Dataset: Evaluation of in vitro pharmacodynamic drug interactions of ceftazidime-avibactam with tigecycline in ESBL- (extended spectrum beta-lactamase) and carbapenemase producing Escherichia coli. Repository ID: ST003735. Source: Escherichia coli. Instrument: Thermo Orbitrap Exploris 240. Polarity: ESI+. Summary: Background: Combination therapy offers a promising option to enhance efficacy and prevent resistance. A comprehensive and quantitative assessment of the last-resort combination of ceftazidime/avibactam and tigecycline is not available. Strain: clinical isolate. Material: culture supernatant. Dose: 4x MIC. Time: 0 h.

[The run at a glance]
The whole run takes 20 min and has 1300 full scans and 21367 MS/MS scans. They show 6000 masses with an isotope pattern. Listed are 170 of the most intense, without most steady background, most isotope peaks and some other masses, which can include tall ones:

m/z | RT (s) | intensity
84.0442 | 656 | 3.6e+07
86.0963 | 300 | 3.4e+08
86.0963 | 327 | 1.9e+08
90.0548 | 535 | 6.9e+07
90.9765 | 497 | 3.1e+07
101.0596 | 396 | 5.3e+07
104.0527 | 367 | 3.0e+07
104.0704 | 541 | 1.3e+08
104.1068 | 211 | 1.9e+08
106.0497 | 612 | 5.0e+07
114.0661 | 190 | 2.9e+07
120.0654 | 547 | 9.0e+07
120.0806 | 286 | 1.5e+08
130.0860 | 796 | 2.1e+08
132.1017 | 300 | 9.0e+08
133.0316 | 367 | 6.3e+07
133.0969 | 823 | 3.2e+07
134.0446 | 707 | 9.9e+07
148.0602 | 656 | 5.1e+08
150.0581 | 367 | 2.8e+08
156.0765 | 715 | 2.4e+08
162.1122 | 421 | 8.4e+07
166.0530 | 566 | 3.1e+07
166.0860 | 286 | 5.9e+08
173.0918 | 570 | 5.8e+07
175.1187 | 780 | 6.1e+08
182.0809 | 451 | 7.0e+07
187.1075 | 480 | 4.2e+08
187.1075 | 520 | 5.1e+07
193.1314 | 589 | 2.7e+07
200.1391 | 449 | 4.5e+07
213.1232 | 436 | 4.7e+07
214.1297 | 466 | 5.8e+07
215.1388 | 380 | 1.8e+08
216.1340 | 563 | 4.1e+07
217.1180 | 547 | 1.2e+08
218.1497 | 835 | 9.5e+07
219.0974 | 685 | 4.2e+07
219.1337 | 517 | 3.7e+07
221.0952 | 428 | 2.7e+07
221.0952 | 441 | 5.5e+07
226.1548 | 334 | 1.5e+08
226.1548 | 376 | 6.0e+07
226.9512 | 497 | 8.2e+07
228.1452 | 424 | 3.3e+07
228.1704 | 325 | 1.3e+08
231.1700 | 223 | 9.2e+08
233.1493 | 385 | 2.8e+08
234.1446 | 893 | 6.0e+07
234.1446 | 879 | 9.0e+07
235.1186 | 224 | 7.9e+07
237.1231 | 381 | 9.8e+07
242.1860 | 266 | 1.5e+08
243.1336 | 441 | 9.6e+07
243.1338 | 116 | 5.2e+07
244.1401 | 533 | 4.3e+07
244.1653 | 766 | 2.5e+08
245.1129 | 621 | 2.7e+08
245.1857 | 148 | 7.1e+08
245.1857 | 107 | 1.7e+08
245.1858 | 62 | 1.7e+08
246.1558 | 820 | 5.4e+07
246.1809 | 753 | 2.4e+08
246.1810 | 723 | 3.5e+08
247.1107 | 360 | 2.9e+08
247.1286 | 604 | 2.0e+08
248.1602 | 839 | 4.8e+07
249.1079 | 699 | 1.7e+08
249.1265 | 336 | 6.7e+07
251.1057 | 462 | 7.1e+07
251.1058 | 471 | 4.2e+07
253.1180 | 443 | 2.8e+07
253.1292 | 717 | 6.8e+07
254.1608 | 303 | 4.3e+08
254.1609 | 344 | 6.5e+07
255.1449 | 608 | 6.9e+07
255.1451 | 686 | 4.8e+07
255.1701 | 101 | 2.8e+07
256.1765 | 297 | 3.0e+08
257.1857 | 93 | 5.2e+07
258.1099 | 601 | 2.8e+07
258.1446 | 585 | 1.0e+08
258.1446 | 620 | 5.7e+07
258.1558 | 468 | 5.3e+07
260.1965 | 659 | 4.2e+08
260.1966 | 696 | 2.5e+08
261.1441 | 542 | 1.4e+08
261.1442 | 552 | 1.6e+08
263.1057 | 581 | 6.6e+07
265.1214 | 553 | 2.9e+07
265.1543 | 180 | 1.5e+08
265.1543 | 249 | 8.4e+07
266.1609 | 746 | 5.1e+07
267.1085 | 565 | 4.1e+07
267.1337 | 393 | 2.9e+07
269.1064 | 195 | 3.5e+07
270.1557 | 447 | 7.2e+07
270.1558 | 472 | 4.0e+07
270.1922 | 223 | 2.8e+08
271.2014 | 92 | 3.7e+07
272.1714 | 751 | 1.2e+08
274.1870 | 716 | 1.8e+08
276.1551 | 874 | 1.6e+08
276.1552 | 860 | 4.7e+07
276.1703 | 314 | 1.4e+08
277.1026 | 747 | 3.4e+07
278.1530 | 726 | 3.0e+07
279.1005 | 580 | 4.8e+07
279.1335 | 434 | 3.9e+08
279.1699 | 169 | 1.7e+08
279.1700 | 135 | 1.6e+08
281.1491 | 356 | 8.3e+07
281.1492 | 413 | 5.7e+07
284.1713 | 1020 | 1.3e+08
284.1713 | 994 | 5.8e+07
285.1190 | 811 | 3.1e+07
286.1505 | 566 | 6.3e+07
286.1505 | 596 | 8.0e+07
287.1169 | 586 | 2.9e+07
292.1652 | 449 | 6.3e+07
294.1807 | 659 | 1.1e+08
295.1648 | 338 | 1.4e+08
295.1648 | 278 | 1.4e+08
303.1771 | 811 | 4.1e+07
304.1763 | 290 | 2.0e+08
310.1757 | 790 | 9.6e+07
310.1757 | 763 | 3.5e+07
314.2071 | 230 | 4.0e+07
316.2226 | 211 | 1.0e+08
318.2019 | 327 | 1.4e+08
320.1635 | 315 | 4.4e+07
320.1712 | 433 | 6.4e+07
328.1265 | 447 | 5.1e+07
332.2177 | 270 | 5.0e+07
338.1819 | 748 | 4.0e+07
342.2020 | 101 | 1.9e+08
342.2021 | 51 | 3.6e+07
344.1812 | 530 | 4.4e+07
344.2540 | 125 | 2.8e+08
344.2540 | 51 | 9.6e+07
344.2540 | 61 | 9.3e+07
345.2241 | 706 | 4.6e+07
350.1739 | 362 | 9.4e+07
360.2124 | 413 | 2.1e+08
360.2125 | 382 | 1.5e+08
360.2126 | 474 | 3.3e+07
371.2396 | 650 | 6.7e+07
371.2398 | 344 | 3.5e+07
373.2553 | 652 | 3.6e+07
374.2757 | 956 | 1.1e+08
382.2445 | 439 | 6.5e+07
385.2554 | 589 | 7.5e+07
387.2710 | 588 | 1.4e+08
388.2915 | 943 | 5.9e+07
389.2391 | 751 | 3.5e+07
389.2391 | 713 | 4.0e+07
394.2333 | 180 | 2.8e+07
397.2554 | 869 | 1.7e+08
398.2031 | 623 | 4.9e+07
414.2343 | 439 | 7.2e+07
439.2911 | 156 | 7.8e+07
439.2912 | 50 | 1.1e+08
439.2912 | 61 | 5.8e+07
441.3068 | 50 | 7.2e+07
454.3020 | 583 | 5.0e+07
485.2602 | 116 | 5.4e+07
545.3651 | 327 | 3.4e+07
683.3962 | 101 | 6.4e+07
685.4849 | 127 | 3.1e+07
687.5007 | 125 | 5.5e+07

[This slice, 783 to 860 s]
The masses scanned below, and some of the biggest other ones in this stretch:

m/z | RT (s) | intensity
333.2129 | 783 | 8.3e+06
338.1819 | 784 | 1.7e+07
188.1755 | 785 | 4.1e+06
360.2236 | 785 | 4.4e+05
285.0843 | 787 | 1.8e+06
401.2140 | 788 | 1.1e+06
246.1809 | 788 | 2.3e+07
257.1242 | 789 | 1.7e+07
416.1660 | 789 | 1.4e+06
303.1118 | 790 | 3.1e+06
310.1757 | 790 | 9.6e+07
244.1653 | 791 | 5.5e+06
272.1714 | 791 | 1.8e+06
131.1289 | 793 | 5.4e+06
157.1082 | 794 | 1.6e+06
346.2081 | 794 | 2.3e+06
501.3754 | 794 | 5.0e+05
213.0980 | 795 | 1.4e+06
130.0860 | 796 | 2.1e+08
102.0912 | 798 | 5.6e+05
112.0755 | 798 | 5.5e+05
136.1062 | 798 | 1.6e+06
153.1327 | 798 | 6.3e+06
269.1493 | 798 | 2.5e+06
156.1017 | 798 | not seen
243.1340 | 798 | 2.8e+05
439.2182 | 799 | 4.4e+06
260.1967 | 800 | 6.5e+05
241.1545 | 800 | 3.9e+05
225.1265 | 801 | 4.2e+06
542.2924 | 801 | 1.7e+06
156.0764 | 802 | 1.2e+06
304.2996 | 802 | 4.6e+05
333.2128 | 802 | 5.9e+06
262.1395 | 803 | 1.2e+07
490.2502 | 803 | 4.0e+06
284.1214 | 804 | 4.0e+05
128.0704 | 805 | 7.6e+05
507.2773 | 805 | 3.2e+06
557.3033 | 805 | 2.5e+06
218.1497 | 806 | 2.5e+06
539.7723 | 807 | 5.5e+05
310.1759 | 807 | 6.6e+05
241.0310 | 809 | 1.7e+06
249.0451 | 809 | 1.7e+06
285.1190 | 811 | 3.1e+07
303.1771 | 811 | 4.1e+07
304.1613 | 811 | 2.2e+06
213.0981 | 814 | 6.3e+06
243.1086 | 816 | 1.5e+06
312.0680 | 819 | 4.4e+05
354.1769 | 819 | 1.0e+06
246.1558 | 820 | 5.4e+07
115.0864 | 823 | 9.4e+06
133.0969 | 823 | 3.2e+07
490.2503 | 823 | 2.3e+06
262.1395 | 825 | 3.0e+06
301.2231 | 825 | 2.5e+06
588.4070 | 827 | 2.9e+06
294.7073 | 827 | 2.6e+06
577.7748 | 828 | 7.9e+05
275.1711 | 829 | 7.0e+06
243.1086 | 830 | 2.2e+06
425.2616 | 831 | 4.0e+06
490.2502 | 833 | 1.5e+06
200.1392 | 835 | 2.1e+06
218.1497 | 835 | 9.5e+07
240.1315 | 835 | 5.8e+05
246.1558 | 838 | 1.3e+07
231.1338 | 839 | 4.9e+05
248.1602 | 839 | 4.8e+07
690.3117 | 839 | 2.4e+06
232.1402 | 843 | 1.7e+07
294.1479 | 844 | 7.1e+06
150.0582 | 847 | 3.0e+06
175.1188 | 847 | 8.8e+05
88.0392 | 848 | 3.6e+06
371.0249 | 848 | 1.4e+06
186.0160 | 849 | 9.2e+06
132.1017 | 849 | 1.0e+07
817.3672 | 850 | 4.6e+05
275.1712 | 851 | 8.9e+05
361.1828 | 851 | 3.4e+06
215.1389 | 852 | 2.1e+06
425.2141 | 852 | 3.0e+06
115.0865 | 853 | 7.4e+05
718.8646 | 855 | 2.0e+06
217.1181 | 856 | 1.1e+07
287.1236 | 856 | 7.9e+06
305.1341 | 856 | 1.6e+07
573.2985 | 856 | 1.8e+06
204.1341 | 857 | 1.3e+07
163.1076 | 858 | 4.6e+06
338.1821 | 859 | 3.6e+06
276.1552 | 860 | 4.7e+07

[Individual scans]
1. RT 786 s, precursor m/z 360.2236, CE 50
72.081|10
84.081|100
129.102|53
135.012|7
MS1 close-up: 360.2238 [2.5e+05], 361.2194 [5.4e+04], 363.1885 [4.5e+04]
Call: Likely formula C15H29N5O5 ([M+H]+, ion C15H30N5O5+). Estimated probability 0.99.
Peaks:
72.081 C4H10N+
84.081 C5H10N+
129.102 C6H13N2O+

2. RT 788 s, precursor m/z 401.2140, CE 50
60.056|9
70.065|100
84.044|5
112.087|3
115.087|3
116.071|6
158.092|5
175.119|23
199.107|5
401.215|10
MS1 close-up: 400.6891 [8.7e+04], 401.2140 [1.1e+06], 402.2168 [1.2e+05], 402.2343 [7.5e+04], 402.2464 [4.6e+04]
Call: Likely formula C16H28N6O6 ([M+H]+, ion C16H29N6O6+). Estimated probability 1.00.
Peaks:
70.065 C4H8N+
84.044 C4H6NO+
116.071 C5H10NO2+
158.092 C6H12N3O2+
175.119 C6H15N4O2+
199.107 C9H15N2O3+
401.215 precursor

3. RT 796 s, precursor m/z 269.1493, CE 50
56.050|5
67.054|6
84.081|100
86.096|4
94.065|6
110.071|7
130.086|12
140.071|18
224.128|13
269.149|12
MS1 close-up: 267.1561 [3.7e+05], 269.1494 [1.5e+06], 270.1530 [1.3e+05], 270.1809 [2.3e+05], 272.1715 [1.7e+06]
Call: Likely formula C13H20N2O4 ([M+H]+, ion C13H21N2O4+). Estimated probability 0.91.
Peaks:
56.050 C3H6N+
67.054 C5H7+
84.081 C5H10N+
86.096 C5H12N+
94.065 C6H8N+
130.086 C6H12NO2+
140.071 C7H10NO2+
224.128 C12H18NO3+
269.149 precursor

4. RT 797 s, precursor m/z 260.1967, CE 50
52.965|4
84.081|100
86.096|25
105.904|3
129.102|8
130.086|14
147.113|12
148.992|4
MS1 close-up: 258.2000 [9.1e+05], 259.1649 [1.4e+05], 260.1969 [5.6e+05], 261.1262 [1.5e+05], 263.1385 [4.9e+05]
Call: Neutral formula C12H25N3O3 ([M+H]+); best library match H-Lys-Leu-OH, SMILES CC(C)CC(NC(=O)C(N)CCCCN)C(=O)O. Alternative with the same formula: Lysyl-Isoleucine (CCC(C)C(NC(=O)C(N)CCCCN)C(=O)O). Class: Carboxylic acids and derivatives.
Peaks:
84.081 C5H10N+
86.096 C5H12N+
129.102 C6H13N2O+
130.086 C6H12NO2+
147.113 C6H15N2O2+

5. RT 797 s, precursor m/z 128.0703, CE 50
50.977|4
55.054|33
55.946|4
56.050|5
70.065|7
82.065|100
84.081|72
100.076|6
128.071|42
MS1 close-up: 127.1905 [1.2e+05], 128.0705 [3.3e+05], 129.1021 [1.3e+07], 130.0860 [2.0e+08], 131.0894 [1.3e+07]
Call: Composition C6H10NO2+; not identified further. Estimated probability 1.00.
Peaks:
55.054 C4H7+
56.050 C3H6N+
70.065 C4H8N+
82.065 C5H8N+
84.081 C5H10N+
100.076 C5H10NO+
128.071 precursor

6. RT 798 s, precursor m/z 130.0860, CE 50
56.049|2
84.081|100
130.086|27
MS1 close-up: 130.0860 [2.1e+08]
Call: Composition C6H12NO2+; not identified further. Estimated probability 1.00. Class: Carboxylic acids and derivatives. Possibly formed in the source.
Peaks:
84.081 C5H10N+
130.086 precursor

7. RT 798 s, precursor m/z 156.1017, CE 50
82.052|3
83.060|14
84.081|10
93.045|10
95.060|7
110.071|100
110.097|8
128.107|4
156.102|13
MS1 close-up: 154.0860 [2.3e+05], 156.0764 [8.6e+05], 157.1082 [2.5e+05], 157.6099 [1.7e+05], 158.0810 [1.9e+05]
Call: Composition C8H14NO2+; not identified further. Another ion of the same compound would help confirm this.

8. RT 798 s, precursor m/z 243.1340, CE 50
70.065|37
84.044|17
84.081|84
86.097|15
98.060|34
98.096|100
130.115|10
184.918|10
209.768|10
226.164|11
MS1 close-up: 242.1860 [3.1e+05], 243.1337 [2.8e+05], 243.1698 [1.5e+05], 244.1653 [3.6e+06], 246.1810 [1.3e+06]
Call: Composition C11H19N2O4+; not identified further. Estimated probability 0.99.
Peaks:
70.065 C4H8N+
84.044 C4H6NO+
84.081 C5H10N+
86.097 C5H12N+
98.060 C5H8NO+
98.096 C6H12N+

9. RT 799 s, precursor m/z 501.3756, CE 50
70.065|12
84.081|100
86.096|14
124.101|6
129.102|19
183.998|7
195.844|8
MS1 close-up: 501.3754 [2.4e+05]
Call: Composition C24H49N6O5+; not identified further. Estimated probability 0.99. Class: Polypeptides.
Peaks:
70.065 C4H8N+
84.081 C5H10N+
86.096 C5H12N+
129.102 C6H13N2O+

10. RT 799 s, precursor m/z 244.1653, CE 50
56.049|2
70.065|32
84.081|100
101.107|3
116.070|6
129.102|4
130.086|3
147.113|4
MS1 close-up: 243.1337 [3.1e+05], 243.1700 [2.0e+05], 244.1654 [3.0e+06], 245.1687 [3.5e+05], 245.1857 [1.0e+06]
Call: C11H21N3O3, [M+H]+: Lysylproline or an isomer (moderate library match). NCCCCC(N)C(=O)N1CCCC1C(=O)O.
Peaks:
56.049 C3H6N+
70.065 C4H8N+
84.081 C5H10N+
101.107 C5H13N2+
116.070 C5H10NO2+
129.102 C6H13N2O+
130.086 C6H12NO2+
147.113 C6H15N2O2+

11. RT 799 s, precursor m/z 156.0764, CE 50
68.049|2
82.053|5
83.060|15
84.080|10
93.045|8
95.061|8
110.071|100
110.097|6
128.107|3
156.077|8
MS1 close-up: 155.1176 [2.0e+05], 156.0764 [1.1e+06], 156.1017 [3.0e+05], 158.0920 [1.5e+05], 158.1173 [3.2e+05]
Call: C6H9N3O2, seen as [M+H]+. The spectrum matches histidine, c1(CC(N)C(=O)O)cnc[nH]1 (MSI level 2). Compound class: Organic acids and derivatives / Carboxylic acids and derivatives.
Peaks:
68.049 C4H6N+
83.060 C4H7N2+ (*Cc1cnc[nH]1)
93.045 C5H5N2+
95.061 C5H7N2+
110.071 C5H8N3+ histidine immonium
156.077 precursor

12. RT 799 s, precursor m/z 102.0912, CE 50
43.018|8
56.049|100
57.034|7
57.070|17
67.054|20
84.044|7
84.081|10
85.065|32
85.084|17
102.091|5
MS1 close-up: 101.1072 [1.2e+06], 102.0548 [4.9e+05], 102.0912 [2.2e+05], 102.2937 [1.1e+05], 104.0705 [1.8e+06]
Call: Composition C5H12NO+; not identified further. Estimated probability 1.00.
Peaks:
43.018 C2H3O+
56.049 C3H6N+
57.034 C3H5O+
57.070 C4H9+
67.054 C5H7+
84.081 C5H10N+
85.065 C5H9O+
102.091 precursor

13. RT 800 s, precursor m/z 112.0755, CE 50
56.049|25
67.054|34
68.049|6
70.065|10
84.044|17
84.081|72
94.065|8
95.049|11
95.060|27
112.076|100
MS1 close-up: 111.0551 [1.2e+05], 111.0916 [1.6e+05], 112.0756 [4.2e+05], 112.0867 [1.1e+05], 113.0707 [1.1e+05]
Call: Likely formula C6H9NO ([M+H]+, ion C6H10NO+). Estimated probability 0.80.
Peaks:
56.049 C3H6N+
67.054 C5H7+
68.049 C4H6N+
70.065 C4H8N+
84.044 C4H6NO+
84.081 C5H10N+
94.065 C6H8N+
95.049 C6H7O+
112.076 precursor
Candidates, with the chance of each:
cycloleucine, NC1(C(=O)O)CCCC1 as [M+H-H2O]+, p=4%
2-ethyl-1H-pyrrol-3-ol, CCc1[nH]ccc1O as [M+H]+, p=3%
3-ethylfuran-2-amine, CCc1ccoc1N as [M+H]+, p=3%
none of these, p=90%

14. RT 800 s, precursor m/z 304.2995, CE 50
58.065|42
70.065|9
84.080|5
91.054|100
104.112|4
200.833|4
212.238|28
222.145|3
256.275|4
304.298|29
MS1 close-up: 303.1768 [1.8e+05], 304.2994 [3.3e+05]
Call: Benzododecinium, CCCCCCCCCCCC[N+](C)(C)Cc1ccccc1 or a close isomer (C21H38N, [M]+). Estimated probability 0.96. Class: Benzene and substituted derivatives.
Peaks:
58.065 C3H8N+
70.065 C4H8N+
84.080 C5H10N+
91.054 C7H7+
212.238 C14H30N+
304.298 precursor

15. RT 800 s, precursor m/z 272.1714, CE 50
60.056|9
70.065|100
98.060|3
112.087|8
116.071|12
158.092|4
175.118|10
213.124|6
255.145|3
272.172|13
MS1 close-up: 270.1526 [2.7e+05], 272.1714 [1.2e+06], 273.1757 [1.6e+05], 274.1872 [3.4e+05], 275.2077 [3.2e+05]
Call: Likely formula C11H21N5O3 ([M+H]+, ion C11H22N5O3+). Estimated probability 0.99. Class: Carboxylic acids and derivatives.
Peaks:
70.065 C4H8N+
112.087 C5H10N3+
116.071 C5H10NO2+
175.118 C6H15N4O2+
213.124 C10H17N2O3+
272.172 precursor
Candidates for C11H21N5O3 [M+H]+, with the chance of each:
NC(N)=NCCCC(N)C(=O)N1CCCC1C(=O)O, p=40%
Prolylarginine, N=C(N)NCCCC(NC(=O)C1CCCN1)C(=O)O, p=7%
none of these, p=53%

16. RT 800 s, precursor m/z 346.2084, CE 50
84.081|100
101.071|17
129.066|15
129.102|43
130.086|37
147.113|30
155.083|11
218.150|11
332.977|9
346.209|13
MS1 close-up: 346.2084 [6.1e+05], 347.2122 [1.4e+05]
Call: Likely formula C14H27N5O5 ([M+H]+, ion C14H28N5O5+). Estimated probability 0.99. Class: Polypeptides.
Peaks:
84.081 C5H10N+
101.071 C4H9N2O+
129.066 C5H9N2O2+
129.102 C6H13N2O+
130.086 C6H12NO2+
147.113 C6H15N2O2+
218.150 C9H20N3O3+
346.209 precursor
Candidates for C14H27N5O5 [M+H]+, with the chance of each:
CC(N)C(=O)NCC(=O)NC(C)C(=O)NC(CCCCN)C(=O)O (in silico), p=18%
none of these, p=82%

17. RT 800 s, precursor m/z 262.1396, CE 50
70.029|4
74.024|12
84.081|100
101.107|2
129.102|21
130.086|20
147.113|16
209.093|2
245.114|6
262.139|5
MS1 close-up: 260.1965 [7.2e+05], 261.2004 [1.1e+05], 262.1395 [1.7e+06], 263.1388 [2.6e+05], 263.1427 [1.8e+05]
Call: Likely formula C10H19N3O5 ([M+H]+, ion C10H20N3O5+). Estimated probability 1.00. Class: Carboxylic acids and derivatives.
Peaks:
70.029 C3H4NO+
74.024 C2H4NO2+
84.081 C5H10N+
129.102 C6H13N2O+
130.086 C6H12NO2+
147.113 C6H15N2O2+
245.114 C10H17N2O5+
262.139 precursor
Candidates for C10H19N3O5 [M+H]+, with the chance of each:
Aspartylysine, NCCCCC(NC(=O)CC(N)C(=O)O)C(=O)O, p=48%
Alpha-Aspartyl-lysine, NCCCCC(NC(=O)C(N)CC(=O)O)C(=O)O, p=3%
none of these, p=49%

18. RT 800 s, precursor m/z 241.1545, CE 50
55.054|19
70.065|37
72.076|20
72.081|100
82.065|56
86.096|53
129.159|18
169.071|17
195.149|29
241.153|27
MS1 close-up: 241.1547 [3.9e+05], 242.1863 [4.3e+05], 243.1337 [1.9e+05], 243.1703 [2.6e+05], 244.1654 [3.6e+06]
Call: Likely formula C12H20N2O3 ([M+H]+, ion C12H21N2O3+). Estimated probability 0.76. Class: Carboxylic acids and derivatives.
Peaks:
55.054 C4H7+
70.065 C4H8N+
72.081 C4H10N+
82.065 C5H8N+
86.096 C5H12N+
195.149 C11H19N2O+
241.153 precursor

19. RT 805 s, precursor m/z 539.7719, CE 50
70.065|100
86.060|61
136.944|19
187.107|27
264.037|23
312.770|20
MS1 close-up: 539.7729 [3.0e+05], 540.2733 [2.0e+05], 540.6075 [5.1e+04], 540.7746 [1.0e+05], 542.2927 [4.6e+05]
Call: Fragments with one fitting formula: 86.060 C4H8NO+, 70.065 C4H8N+. Often a marker: 70.065 (proline immonium); isomers are possible.

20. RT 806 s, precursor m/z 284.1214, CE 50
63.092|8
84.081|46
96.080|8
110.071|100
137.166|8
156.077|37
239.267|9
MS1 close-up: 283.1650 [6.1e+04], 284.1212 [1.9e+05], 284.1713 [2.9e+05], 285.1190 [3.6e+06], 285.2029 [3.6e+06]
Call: Comes out with scan 17, and the two masses fit one molecule, C10H19N3O5, as [M+H]+ there and [M+Na]+ here. That would make the ion C10H19N3NaO5+.
Peaks:
84.081 C5H10N+
96.080 C6H10N+
110.071 C5H8N3+
156.077 C6H10N3O2+

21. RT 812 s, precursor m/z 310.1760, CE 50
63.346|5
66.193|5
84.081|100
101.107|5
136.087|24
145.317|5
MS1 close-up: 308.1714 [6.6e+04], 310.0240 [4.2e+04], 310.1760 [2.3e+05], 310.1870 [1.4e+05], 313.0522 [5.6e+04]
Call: Ion formula probably C15H24N3O4+. Estimated probability 0.57.
Peaks:
84.081 C5H10N+
101.107 C5H13N2+
136.087 C7H10N3+
Candidates for C15H23N3O4 [M+H]+, with the chance of each:
H-Lys-Tyr-OH, NCCCCC(N)C(=O)NC(Cc1ccc(O)cc1)C(=O)O, p=28%
none of these, p=72%

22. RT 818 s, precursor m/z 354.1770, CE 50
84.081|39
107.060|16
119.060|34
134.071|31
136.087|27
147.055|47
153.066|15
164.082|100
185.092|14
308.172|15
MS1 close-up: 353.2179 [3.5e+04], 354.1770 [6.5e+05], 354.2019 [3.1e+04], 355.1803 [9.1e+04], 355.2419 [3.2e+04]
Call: Likely formula C15H23N5O5 ([M+H]+, ion C15H24N5O5+). Estimated probability 0.76.
Peaks:
84.081 C5H10N+
107.060 C6H7N2+
119.060 C7H7N2+
134.071 C7H8N3+
136.087 C7H10N3+
147.055 C8H7N2O+
153.066 C7H9N2O2+
164.082 C8H10N3O+
185.092 C8H13N2O3+
308.172 C14H22N5O3+

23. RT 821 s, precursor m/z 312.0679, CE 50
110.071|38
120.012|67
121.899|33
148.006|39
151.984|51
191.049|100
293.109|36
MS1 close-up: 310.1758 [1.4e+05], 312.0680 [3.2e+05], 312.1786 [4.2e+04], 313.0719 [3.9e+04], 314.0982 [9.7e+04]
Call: Likely formula C9H17N3O5S2 ([M+H]+, ion C9H18N3O5S2+). Estimated probability 0.94. Class: Carboxylic acids and derivatives.
Peaks:
110.071 C5H8N3+
120.012 C3H6NO2S+
148.006 C4H6NO3S+
151.984 C3H6NO2S2+
191.049 C6H11N2O3S+
Candidates for C9H17N3O5S2 [M+H]+, with the chance of each:
CC(N)C(=O)NC(CSSCC(N)C(=O)O)C(=O)O (in silico), p=13%
CC(NC(=O)C(N)CSSCC(N)C(=O)O)C(=O)O (in silico), p=3%
none of these, p=84%

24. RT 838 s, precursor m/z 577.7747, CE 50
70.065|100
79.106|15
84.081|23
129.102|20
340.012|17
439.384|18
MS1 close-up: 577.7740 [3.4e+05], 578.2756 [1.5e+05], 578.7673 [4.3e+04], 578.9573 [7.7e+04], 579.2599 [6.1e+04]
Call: Fragments with one fitting formula: 129.102 C6H13N2O+, 84.081 C5H10N+, 70.065 C4H8N+. Often a marker: 84.081 (lysine or pipecolate immonium), 70.065 (proline immonium); isomers are possible.

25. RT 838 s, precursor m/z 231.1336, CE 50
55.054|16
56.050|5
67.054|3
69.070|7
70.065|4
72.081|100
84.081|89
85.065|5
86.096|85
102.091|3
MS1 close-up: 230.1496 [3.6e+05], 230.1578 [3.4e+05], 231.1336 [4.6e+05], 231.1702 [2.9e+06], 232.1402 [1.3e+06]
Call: Composition C10H19N2O4+; not identified further. Estimated probability 0.99. Class: Carboxylic acids and derivatives.
Peaks:
55.054 C4H7+
56.050 C3H6N+
69.070 C5H9+
72.081 C4H10N+
84.081 C5H10N+
85.065 C5H9O+
86.096 C5H12N+

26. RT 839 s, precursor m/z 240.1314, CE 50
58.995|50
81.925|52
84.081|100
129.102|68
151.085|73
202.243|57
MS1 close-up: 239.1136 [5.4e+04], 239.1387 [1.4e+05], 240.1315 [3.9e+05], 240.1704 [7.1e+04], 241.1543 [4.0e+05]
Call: [M+Na]+ of C9H19N3O3; a weak lead is lysyl-alanine, CC(NC(=O)C(N)CCCCN)C(=O)O or something close to it. Estimated probability 0.60. Class: Carboxylic acids and derivatives. Another ion of the same compound would help confirm this.
Peaks:
84.081 C5H10N+
129.102 C6H13N2O+
151.085 C6H12N2NaO+

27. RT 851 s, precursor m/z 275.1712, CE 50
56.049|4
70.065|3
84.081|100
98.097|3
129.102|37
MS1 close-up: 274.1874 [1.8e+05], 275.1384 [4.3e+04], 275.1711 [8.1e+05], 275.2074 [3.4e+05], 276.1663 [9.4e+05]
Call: Composition C11H23N4O4+; not identified further. Estimated probability 1.00. Class: Carboxylic acids and derivatives.
Peaks:
84.081 C5H10N+
129.102 C6H13N2O+

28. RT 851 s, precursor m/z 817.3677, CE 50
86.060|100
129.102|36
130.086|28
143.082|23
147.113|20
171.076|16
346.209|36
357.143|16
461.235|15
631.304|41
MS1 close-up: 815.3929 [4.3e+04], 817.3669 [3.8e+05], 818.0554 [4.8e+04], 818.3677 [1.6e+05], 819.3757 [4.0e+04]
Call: Ion formula probably C32H53N10O15+. Estimated probability 0.73.
Peaks:
86.060 C4H8NO+
129.102 C6H13N2O+
130.086 C6H12NO2+
143.082 C6H11N2O2+
147.113 C6H15N2O2+
171.076 C7H11N2O3+
357.143 C17H19N5O4+•

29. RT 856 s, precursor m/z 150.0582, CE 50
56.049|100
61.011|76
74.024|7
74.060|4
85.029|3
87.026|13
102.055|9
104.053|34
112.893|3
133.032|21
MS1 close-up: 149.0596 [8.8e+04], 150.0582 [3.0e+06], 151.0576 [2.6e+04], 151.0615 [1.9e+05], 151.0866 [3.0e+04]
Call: Neutral formula C5H11NO2S ([M+H]+); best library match Methionine, SMILES CSCCC(N)C(=O)O. Stereochemistry is not determined. Class: Carboxylic acids and derivatives.
Peaks:
56.049 C3H6N+
61.011 C2H5S+
74.024 C2H4NO2+
74.060 C3H8NO+
85.029 C4H5O2+
87.026 C4H7S+
102.055 C4H8NO2+
104.053 C4H10NS+
133.032 C5H9O2S+

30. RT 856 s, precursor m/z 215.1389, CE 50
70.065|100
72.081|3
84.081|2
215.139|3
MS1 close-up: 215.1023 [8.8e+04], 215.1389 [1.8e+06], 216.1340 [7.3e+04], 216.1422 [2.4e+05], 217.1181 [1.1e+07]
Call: Level 3: C10H18N2O3 | [M+H]+ | H-Pro-Val-OH or isomer | CC(C)C(NC(=O)C1CCCN1)C(=O)O. Belongs to Organic acids and derivatives > Carboxylic acids and derivatives.
Peaks:
70.065 C4H8N+
72.081 C4H10N+
84.081 C5H10N+
215.139 precursor

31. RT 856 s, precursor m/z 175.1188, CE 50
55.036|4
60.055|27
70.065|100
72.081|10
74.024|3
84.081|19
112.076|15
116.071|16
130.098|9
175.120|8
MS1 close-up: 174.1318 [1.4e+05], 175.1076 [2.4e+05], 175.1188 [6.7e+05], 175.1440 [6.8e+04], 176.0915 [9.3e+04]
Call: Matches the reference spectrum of Arginine. Formula C6H14N4O2, ion [M+H]+, structure N=C(N)NCCCC(N)C(=O)O.
Peaks:
70.065 C4H8N+
72.081 C4H10N+
116.071 C5H10NO2+ (*CCCC(N)C(=O)O)
130.098 C5H12N3O+
175.120 precursor

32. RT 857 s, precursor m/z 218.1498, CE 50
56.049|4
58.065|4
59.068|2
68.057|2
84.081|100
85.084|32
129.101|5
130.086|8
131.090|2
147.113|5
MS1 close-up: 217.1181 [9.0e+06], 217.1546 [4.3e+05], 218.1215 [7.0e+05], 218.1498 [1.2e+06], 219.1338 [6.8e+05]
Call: This mass peaks at the same time as that of scan 26, and the two masses fit one molecule, C9H19N3O3, as [M+Na]+ there and [M+H]+ here. The ion is then C9H20N3O3+.
Peaks:
84.081 C5H10N+
129.101 C6H13N2O+
130.086 C6H12NO2+
147.113 C6H15N2O2+

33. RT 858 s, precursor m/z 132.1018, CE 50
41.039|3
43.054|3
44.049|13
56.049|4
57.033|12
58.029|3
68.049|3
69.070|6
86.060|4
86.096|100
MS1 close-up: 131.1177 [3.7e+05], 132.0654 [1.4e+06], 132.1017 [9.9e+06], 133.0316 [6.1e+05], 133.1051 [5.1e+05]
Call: Tentative: Leucine (C6H13NO2, [M+H]+), CC(C)CC(N)C(=O)O, or a close isomer. Alternative with the same formula: Norleucine (CCCCC(N)C(=O)O).
Peaks:
41.039 C3H5+
43.054 C3H7+
44.049 C2H6N+
69.070 C5H9+
86.096 C5H12N+

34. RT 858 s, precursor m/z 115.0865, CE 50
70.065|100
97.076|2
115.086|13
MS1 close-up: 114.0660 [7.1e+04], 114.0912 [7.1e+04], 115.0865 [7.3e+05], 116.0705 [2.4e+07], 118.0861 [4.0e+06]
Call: Composition C5H11N2O+; not identified further. Estimated probability 1.00. Class: Carboxylic acids and derivatives. Possibly formed in the source.
Peaks:
70.065 C4H8N+
115.086 precursor

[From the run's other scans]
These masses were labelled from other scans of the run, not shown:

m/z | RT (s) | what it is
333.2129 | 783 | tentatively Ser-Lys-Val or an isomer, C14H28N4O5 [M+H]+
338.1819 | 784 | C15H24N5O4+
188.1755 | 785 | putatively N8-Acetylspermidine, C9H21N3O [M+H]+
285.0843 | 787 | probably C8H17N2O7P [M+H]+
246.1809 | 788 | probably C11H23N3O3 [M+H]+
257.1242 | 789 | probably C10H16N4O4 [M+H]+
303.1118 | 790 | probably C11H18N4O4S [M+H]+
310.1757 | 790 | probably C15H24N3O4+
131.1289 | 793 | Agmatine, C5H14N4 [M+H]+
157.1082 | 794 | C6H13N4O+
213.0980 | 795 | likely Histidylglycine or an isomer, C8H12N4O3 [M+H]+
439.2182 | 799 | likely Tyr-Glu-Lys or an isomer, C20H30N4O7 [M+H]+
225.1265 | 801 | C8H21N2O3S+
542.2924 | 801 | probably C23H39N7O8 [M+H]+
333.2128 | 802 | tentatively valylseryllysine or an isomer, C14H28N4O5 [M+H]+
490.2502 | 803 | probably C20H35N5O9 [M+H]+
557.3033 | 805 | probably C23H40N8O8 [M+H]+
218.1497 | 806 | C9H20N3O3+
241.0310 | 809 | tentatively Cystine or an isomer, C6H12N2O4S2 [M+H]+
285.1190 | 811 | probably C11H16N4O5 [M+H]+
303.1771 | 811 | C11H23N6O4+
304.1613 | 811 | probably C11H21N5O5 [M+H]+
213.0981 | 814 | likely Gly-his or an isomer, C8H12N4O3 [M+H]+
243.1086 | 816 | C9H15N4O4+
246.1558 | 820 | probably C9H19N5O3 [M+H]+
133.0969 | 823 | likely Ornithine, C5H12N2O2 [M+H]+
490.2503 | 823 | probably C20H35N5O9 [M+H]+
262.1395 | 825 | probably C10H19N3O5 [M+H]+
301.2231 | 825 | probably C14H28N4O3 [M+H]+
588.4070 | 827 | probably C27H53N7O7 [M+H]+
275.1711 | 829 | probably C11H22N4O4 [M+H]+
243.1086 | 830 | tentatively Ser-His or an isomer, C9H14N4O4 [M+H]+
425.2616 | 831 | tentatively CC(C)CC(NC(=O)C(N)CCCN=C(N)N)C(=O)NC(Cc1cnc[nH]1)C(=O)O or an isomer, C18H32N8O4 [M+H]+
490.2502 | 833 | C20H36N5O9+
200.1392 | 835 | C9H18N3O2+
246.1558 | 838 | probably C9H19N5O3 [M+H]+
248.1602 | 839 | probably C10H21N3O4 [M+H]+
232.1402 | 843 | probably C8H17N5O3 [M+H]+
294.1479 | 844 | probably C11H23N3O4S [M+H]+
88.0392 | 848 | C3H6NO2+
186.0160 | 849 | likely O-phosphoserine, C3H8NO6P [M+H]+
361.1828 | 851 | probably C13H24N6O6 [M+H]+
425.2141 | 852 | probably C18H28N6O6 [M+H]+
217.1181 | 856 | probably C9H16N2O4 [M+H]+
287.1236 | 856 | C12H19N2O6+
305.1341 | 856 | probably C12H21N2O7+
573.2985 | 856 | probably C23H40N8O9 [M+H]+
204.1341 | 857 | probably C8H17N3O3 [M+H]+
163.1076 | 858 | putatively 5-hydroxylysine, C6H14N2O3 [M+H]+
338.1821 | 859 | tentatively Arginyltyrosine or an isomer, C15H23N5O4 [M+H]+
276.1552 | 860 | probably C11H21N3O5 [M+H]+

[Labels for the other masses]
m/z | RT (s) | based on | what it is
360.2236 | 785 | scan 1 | probably C15H29N5O5 [M+H]+
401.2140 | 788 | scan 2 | probably C16H28N6O6 [M+H]+
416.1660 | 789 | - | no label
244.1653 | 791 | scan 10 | tentatively Lysylproline or an isomer, C11H21N3O3 [M+H]+
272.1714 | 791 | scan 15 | probably C11H21N5O3 [M+H]+
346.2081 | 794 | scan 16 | probably C14H27N5O5 [M+H]+
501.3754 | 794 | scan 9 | C24H49N6O5+
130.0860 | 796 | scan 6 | C6H12NO2+
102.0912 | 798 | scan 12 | C5H12NO+
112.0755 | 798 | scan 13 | probably C6H9NO [M+H]+
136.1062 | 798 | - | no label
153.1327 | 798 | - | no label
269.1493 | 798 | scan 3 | probably C13H20N2O4 [M+H]+
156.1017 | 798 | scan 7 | probably C8H14NO2+ (not in the survey scan, so doubtful)
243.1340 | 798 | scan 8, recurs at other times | C11H19N2O4+ (perhaps background, or a peak's tail)
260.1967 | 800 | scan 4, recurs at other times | putatively H-Lys-Leu-OH or an isomer, C12H25N3O3 [M+H]+ (perhaps background, or a peak's tail)
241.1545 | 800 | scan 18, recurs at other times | probably C12H20N2O3 [M+H]+ (perhaps background, or a peak's tail)
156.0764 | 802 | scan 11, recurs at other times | putatively histidine, C6H9N3O2 [M+H]+ (perhaps background, or a peak's tail)
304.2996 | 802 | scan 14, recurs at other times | Benzododecinium or an isomer, C21H38N [M]+, usually a lab contaminant (perhaps background, or a peak's tail)
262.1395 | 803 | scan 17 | probably C10H19N3O5 [M+H]+
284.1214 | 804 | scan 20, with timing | probably [M+Na]+ of the molecule that gives 262.1395 (C10H19N3O5)
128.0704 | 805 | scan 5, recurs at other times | C6H10NO2+ (perhaps background, or a peak's tail)
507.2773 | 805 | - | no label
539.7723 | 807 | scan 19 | no label
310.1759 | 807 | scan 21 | tentatively C15H24N3O4+
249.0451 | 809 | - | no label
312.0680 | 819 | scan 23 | probably C9H17N3O5S2 [M+H]+
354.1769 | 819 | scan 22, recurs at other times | probably C15H23N5O5 [M+H]+ (perhaps background, or a peak's tail)
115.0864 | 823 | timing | probably [M+H-H2O]+ of the molecule that gives 133.0969 (likely Ornithine)
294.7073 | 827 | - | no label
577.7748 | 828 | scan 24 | no label
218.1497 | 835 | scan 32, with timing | probably [M+H]+ of the molecule that gives 240.1315 (tentatively lysyl-alanine or an isomer)
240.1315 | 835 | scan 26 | tentatively lysyl-alanine or an isomer, C9H19N3O3 [M+Na]+
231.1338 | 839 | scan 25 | C10H19N2O4+
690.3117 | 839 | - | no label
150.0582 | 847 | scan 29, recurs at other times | putatively Methionine, C5H11NO2S [M+H]+ (perhaps background, or a peak's tail)
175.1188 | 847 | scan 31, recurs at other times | putatively Arginine, C6H14N4O2 [M+H]+ (perhaps background, or a peak's tail)
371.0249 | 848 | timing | probably [2M+H]+ of the molecule that gives 186.0160 (likely O-phosphoserine)
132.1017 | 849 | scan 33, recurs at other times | tentatively Leucine or an isomer, C6H13NO2 [M+H]+ (perhaps background, or a peak's tail)
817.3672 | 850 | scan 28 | tentatively C32H53N10O15+
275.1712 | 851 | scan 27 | C11H23N4O4+
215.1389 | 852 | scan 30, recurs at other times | tentatively H-Pro-Val-OH or an isomer, C10H18N2O3 [M+H]+ (perhaps background, or a peak's tail)
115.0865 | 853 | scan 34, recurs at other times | C5H11N2O+ (perhaps background, or a peak's tail)
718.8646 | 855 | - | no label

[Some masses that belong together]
- At 803 s, 2 masses probably come from one molecule, C10H19N3O5: 262.1395 [M+H]+ and 284.1214 [M+Na]+.
- At 823 s, 2 masses probably come from one molecule, likely Ornithine (C5H12N2O2): 133.0969 [M+H]+ and 115.0864 [M+H-H2O]+.
- At 835 s, 2 masses probably come from one molecule, tentatively lysyl-alanine or an isomer (C9H19N3O3): 240.1315 [M+Na]+ and 218.1497 [M+H]+.
- At 849 s, 2 masses probably come from one molecule, likely O-phosphoserine (C3H8NO6P): 186.0160 [M+H]+ and 371.0249 [2M+H]+.